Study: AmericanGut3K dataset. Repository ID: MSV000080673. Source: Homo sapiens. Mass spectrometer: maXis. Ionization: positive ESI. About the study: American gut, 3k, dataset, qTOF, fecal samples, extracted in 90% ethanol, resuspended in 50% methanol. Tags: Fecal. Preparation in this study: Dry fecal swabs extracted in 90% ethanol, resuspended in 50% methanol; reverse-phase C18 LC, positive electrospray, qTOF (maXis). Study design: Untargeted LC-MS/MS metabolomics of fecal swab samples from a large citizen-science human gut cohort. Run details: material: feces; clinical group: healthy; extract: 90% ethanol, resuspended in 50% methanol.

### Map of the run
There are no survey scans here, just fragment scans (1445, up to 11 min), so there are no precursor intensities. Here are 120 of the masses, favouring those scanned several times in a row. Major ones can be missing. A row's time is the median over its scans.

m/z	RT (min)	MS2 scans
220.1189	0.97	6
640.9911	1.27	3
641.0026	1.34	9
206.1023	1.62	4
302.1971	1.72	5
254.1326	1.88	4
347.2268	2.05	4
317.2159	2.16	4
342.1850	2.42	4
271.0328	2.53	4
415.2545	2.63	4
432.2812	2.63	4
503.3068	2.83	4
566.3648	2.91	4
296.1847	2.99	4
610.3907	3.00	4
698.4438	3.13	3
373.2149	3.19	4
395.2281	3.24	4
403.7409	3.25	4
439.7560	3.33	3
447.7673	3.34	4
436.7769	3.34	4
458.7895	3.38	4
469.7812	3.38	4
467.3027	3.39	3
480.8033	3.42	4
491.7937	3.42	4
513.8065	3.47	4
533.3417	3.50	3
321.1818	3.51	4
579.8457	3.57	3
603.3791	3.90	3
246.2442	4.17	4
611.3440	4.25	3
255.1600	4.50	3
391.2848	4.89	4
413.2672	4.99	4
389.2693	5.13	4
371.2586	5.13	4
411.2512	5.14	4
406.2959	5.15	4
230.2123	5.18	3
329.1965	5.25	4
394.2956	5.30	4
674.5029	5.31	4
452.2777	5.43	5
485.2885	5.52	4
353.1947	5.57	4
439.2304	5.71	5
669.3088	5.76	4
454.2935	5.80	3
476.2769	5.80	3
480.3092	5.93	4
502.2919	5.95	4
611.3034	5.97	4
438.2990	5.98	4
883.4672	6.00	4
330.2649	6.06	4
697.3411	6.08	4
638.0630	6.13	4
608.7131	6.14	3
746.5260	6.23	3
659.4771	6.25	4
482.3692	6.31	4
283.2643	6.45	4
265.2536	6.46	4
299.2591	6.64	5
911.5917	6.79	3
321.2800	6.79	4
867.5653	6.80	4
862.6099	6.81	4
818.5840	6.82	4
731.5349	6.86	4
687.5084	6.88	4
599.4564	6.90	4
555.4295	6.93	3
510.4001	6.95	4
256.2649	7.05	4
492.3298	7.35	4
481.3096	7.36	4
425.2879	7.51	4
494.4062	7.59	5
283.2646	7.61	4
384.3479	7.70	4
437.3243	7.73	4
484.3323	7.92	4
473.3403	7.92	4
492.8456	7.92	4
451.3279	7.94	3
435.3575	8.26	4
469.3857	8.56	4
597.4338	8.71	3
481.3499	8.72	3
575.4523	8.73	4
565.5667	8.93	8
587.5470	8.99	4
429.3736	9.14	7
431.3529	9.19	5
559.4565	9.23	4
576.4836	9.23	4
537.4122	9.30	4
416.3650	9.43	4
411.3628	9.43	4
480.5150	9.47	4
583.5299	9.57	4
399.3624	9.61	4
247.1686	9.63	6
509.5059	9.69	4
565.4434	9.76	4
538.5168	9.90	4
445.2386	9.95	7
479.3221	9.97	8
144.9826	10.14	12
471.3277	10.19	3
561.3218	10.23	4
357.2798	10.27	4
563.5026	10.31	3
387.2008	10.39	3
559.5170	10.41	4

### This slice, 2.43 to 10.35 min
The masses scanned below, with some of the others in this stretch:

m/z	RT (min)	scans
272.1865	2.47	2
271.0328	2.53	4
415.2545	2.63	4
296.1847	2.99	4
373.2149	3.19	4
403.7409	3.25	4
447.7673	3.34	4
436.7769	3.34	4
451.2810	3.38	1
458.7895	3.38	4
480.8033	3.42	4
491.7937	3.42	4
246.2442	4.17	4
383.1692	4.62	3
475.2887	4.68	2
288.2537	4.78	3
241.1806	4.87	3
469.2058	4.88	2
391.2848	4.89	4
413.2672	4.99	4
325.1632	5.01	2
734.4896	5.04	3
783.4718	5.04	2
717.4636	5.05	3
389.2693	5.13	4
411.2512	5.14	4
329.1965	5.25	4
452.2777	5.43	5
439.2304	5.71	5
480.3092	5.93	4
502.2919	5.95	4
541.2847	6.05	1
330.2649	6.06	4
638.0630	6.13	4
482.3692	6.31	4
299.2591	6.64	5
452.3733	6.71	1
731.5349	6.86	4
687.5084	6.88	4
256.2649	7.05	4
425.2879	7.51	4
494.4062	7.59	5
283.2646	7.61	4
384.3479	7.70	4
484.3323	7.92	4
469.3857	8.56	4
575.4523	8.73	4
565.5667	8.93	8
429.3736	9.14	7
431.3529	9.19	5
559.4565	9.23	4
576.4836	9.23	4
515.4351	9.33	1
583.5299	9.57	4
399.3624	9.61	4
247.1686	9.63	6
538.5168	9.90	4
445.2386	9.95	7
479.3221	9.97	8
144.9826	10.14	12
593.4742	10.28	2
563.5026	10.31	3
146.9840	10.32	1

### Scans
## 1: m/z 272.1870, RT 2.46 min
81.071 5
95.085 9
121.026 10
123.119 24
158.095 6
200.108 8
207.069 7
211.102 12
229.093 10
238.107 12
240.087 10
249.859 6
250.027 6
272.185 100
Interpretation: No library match. No formula scored well. By mass alone: 95.085 C7H11+.

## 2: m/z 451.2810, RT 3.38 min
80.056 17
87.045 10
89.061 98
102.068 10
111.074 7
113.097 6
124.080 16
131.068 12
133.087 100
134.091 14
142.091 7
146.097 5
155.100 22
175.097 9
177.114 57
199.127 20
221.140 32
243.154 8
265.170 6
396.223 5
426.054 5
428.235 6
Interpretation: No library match. No formula scored well. By mass alone: 146.097 C10H12N+, 113.097 C7H13O+.

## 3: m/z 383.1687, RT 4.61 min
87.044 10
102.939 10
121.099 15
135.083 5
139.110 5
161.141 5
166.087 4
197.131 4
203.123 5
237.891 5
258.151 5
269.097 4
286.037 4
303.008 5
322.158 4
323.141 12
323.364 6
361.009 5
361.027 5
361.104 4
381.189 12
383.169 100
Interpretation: Tentative composition C17H28NaO8+. A better scan would help confirm this.

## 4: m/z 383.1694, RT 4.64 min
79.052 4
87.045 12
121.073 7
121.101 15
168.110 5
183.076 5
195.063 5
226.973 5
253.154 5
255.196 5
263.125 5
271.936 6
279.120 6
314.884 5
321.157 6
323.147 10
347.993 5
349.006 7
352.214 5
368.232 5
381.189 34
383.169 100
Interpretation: Tentative composition C17H28NaO8+. A better scan would help confirm this.

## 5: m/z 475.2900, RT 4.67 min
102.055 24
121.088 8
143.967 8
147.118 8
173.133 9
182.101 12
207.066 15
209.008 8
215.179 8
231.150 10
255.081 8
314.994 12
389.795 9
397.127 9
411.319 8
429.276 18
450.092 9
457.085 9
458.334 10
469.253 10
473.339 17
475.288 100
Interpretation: Tentative composition C28H43O4S+. A better scan would help confirm this.

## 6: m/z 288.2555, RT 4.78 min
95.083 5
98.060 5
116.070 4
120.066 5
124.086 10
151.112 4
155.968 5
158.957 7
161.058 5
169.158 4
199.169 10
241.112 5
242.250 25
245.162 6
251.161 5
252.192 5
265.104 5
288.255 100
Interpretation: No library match. No formula scored well. Precursor loses CH2O2 to 242.250. By mass alone: 120.066 C4H10NO3+.

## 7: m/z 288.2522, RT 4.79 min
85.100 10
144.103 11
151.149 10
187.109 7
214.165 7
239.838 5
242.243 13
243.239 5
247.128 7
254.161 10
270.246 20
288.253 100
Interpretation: Tentative composition C16H34NO3+.

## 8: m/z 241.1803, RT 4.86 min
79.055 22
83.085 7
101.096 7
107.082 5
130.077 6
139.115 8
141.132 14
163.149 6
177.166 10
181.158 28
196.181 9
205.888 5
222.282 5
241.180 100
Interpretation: Tentative composition C14H25O3+. Confidence 0.79.
Annotated peaks: m/z 79.055 C6H7+ loss of C8H18O3; m/z 83.085 C6H11+ loss of C8H14O3; m/z 101.096 C6H13O+ loss of C8H12O2; m/z 130.077 C10H10+•; m/z 181.158 C12H21O+ loss of C2H4O2; m/z 241.180 C14H25O3+ precursor
Possible structures for C14H24O3 [M+H]+ (probability): methyl 2-hexyl-1-methyl-3-oxocyclopentane-1-carboxylate, CCCCCCC1C(=O)CCC1(C)C(=O)OC: 0.07; 1-(3-oxo-2-pentylcyclopentyl)ethyl acetate, CCCCCC1C(=O)CCC1C(C)OC(C)=O: 0.06; CC(=O)OC1CCC2(C)CCCCC2(O)C1C (in silico): 0.04; something else: 0.83

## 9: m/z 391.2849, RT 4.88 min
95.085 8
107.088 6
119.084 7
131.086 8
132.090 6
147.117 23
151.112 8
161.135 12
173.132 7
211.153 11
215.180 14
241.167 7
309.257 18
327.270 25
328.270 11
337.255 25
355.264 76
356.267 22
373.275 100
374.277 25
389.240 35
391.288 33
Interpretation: Ion formula C24H39O4+; adduct and structure open. Confidence 0.98. Class: Steroids and steroid derivatives. A better scan would help confirm this.
Annotated peaks: m/z 95.085 C7H11+; m/z 131.086 C10H11+; m/z 147.117 C11H15+; m/z 151.112 C10H15O+; m/z 173.132 C13H17+; m/z 215.180 C16H23+ loss of C8H16O4; m/z 309.257 C23H33+; m/z 355.264 C24H35O2+ loss of 2 H2O; m/z 373.275 C24H37O3+ loss of H2O; m/z 391.288 C24H39O4+ precursor
Possible structures for C24H38O4 [M+H]+ (probability): CC(CCC(=O)O)C1CCC2C3CC(=O)C4CC(O)CCC4(C)C3CCC12C: 0.05; 12-Ketolithocholic acid, CC(CCC(=O)O)C1CCC2C3CCC4CC(O)CCC4(C)C3CC(=O)C12C: 0.04; 3beta-Hydroxy-11-oxo-5beta-cholan-24-oic Acid, CC(CCC(=O)O)C1CCC2C3CCC4CC(O)CCC4(C)C3C(=O)CC12C: 0.04; 1alpha-Hydroxy-3-oxo-5beta-cholan-24-oic Acid, CC(CCC(=O)O)C1CCC2C3CCC4CC(=O)CC(O)C4(C)C3CCC12C: 0.04; 3a,7k-chenodeoxy-cholic-acid, CC(CCC(=O)O)C1CCC2C3C(=O)CC4CC(O)CCC4(C)C3CCC12C: 0.03; something else: 0.80

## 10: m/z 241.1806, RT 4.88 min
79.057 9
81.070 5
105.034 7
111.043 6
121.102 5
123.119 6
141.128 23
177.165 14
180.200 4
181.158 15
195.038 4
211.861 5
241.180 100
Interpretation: Ion formula C14H25O3+; adduct and structure open. A better scan would help confirm this. Confidence 0.95.
Annotated peaks: m/z 81.070 C6H9+ loss of C8H16O3; m/z 105.034 C7H5O+; m/z 111.043 C6H7O2+ loss of C8H18O; m/z 141.128 C9H17O+ loss of C5H8O2; m/z 181.158 C12H21O+ loss of C2H4O2; m/z 241.180 C14H25O3+ precursor

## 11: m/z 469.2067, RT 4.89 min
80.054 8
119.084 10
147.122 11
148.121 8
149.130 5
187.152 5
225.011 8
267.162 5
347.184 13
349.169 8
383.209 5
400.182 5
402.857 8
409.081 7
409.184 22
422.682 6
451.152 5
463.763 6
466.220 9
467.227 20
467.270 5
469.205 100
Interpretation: Tentative composition C21H34NaO10+. A better scan would help confirm this.

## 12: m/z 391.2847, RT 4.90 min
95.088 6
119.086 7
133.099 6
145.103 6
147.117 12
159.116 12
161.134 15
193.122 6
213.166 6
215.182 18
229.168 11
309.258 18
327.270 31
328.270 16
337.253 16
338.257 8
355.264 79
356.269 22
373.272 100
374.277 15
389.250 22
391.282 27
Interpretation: [M+H]+ of C24H38O4; a weak lead is 12-Ketolithocholic acid, CC(CCC(=O)O)C1CCC2C3CCC4CC(O)CCC4(C)C3CC(=O)C12C or something close to it. Confidence 0.51.
Annotated peaks: m/z 147.117 C11H15+; m/z 159.116 C12H15+; m/z 193.122 C12H17O2+ loss of C12H22O2; m/z 309.258 C23H33+; m/z 327.270 C23H35O+ loss of CH2O2 + H2O; m/z 337.253 C24H33O+ loss of 3 H2O; m/z 355.264 C24H35O2+ loss of 2 H2O; m/z 373.272 C24H37O3+ loss of H2O; m/z 391.282 C24H39O4+ precursor
Possible structures for C24H38O4 [M+H]+ (probability): 12-Ketolithocholic acid, CC(CCC(=O)O)C1CCC2C3CCC4CC(O)CCC4(C)C3CC(=O)C12C: 0.16; 3beta-Hydroxy-11-oxo-5beta-cholan-24-oic Acid, CC(CCC(=O)O)C1CCC2C3CCC4CC(O)CCC4(C)C3C(=O)CC12C: 0.05; 3a,7k-chenodeoxy-cholic-acid, CC(CCC(=O)O)C1CCC2C3C(=O)CC4CC(O)CCC4(C)C3CCC12C: 0.04; something else: 0.75

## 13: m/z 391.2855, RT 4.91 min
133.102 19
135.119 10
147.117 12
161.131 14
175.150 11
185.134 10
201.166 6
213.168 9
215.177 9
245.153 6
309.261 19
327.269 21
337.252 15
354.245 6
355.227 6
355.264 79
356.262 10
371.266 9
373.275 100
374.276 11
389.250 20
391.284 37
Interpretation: Ion formula C24H39O4+; adduct and structure open. A better scan would help confirm this. Confidence 0.98.
Annotated peaks: m/z 147.117 C11H15+; m/z 161.131 C12H17+; m/z 245.153 C16H21O2+ loss of C8H18O2; m/z 327.269 C23H35O+ loss of CH2O2 + H2O; m/z 337.252 C24H33O+ loss of 3 H2O; m/z 355.264 C24H35O2+ loss of 2 H2O; m/z 373.275 C24H37O3+ loss of H2O; m/z 391.284 C24H39O4+ precursor
Possible structures for C24H38O4 [M+H]+ (probability): CC(CCC(=O)O)C1CCC2C3CC(=O)C4CC(O)CCC4(C)C3CCC12C: 0.05; 12-Ketolithocholic acid, CC(CCC(=O)O)C1CCC2C3CCC4CC(O)CCC4(C)C3CC(=O)C12C: 0.04; 3beta-Hydroxy-11-oxo-5beta-cholan-24-oic Acid, CC(CCC(=O)O)C1CCC2C3CCC4CC(O)CCC4(C)C3C(=O)CC12C: 0.04; 1alpha-Hydroxy-3-oxo-5beta-cholan-24-oic Acid, CC(CCC(=O)O)C1CCC2C3CCC4CC(=O)CC(O)C4(C)C3CCC12C: 0.04; 3a,7k-chenodeoxy-cholic-acid, CC(CCC(=O)O)C1CCC2C3C(=O)CC4CC(O)CCC4(C)C3CCC12C: 0.03; something else: 0.80

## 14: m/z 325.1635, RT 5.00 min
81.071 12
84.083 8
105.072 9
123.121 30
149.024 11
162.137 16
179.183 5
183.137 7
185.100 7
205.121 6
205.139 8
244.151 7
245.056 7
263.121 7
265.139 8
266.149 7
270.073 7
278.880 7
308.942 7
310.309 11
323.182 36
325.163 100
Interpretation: Tentative composition C15H26NaO6+. A better scan would help confirm this.

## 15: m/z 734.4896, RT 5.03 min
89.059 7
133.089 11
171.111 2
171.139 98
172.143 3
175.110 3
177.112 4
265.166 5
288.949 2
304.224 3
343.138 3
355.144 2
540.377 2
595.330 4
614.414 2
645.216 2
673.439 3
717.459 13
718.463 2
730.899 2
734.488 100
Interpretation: Tentative composition C34H72NO15+. Another ion of the same compound would help confirm this.

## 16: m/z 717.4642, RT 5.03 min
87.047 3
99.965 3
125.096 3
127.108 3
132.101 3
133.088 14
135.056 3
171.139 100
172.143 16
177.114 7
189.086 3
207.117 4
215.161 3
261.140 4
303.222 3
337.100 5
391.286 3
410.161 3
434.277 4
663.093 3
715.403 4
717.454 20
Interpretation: Tentative composition C34H69O15+. A better scan would help confirm this.

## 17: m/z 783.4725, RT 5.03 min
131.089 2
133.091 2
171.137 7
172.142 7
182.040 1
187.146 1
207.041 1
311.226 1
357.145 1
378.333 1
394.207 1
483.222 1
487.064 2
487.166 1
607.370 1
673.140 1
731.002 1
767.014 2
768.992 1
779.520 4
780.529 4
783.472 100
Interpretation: Tentative composition C36H72NaO16+. A better scan would help confirm this.

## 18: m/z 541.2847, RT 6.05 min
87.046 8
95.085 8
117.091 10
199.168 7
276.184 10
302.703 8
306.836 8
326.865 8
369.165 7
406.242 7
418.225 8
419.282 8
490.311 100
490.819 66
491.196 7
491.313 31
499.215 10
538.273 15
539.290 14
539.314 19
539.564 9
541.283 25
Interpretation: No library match. No formula scored well. By mass alone: 95.085 C7H11+.

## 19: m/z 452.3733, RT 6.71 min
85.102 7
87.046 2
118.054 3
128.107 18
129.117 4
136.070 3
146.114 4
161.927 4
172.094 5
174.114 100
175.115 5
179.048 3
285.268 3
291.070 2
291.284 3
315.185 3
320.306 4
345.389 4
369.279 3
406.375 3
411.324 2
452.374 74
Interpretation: Tentative composition C27H50NO4+. A better scan would help confirm this.

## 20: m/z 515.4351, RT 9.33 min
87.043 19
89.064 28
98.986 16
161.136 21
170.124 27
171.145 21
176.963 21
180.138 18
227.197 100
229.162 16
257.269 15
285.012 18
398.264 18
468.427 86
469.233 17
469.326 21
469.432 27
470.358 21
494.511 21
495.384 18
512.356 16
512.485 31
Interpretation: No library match. No formula scored well. By mass alone: 87.043 C4H7O2+.

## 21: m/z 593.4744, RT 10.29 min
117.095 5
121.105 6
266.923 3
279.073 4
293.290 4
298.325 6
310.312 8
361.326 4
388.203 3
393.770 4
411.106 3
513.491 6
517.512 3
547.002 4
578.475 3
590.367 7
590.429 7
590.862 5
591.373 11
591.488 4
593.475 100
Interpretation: Tentative composition C36H65O6+. A better scan would help confirm this.

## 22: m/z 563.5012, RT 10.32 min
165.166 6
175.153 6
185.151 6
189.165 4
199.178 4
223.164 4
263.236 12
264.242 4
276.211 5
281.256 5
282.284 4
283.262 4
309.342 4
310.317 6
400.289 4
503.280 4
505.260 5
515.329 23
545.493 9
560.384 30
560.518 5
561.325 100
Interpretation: Ion formula C36H67O4+; adduct and structure open. A better scan would help confirm this. Some main peaks are unassigned, so the spectrum may be mixed.

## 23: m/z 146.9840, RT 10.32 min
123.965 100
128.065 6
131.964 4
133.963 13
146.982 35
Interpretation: Likely inorganic or metal-containing ion. A better scan would help confirm this. Confidence 0.52.

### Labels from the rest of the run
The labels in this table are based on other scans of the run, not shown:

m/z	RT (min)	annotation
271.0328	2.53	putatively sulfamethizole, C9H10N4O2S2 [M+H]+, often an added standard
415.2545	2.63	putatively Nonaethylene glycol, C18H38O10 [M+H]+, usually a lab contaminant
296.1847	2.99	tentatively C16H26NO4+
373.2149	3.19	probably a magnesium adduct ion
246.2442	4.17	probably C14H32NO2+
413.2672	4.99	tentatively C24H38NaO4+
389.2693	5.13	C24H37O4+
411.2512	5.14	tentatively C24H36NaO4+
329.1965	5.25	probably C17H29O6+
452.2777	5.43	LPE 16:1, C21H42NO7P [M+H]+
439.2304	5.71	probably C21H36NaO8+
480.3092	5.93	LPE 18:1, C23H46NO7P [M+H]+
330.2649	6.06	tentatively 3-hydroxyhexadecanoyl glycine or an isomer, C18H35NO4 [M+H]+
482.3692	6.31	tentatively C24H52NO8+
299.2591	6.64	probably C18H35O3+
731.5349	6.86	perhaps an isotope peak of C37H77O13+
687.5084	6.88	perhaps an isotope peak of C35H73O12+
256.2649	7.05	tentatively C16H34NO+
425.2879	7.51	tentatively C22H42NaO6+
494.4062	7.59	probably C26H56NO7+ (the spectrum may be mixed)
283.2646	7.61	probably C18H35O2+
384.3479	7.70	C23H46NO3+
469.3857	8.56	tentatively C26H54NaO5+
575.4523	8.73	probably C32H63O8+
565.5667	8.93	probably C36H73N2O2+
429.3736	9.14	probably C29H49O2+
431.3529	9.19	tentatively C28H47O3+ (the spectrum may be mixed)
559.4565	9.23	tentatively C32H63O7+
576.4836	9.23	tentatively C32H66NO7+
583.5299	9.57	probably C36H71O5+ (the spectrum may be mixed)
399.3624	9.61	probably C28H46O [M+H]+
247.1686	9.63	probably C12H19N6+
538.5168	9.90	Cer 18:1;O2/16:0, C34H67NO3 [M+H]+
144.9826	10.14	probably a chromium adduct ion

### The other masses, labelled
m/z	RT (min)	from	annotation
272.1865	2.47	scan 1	unknown
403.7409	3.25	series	likely an ethoxylated polymer, one of a series 44.026 Da apart in neutral mass
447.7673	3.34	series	likely an ethoxylated polymer, one of a series 44.026 Da apart in neutral mass
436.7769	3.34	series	likely an ethoxylated polymer, one of a series 44.026 Da apart in neutral mass
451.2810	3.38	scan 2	unknown
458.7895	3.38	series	likely an ethoxylated polymer, one of a series 44.026 Da apart in neutral mass
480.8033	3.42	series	likely an ethoxylated polymer, one of a series 44.026 Da apart in neutral mass
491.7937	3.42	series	likely an ethoxylated polymer, one of a series 44.026 Da apart in neutral mass
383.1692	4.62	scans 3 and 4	tentatively C17H28NaO8+
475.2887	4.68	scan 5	tentatively C28H43O4S+
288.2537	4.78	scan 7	tentatively C16H34NO3+
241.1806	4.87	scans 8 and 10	tentatively C14H25O3+
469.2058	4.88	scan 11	tentatively C21H34NaO10+
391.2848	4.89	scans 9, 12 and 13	tentatively 12-Ketolithocholic acid or an isomer, C24H38O4 [M+H]+
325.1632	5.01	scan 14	tentatively C15H26NaO6+
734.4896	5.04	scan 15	tentatively C34H72NO15+
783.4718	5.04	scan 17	tentatively C36H72NaO16+
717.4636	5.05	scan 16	tentatively C34H69O15+
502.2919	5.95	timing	probably [M+Na]+ of the molecule that gives 480.3092 (LPE 18:1)
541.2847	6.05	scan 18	unknown
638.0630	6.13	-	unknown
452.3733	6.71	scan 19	tentatively C27H50NO4+
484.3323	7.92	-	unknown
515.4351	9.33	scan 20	unknown
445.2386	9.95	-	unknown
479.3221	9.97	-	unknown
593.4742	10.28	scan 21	tentatively C36H65O6+
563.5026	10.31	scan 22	probably C36H67O4+ (the spectrum may be mixed)
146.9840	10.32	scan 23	probably an inorganic or metal-containing ion

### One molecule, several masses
- At 5.93 min, 2 masses probably come from one molecule, LPE 18:1 (C23H46NO7P): 480.3092 [M+H]+ and 502.2919 [M+Na]+.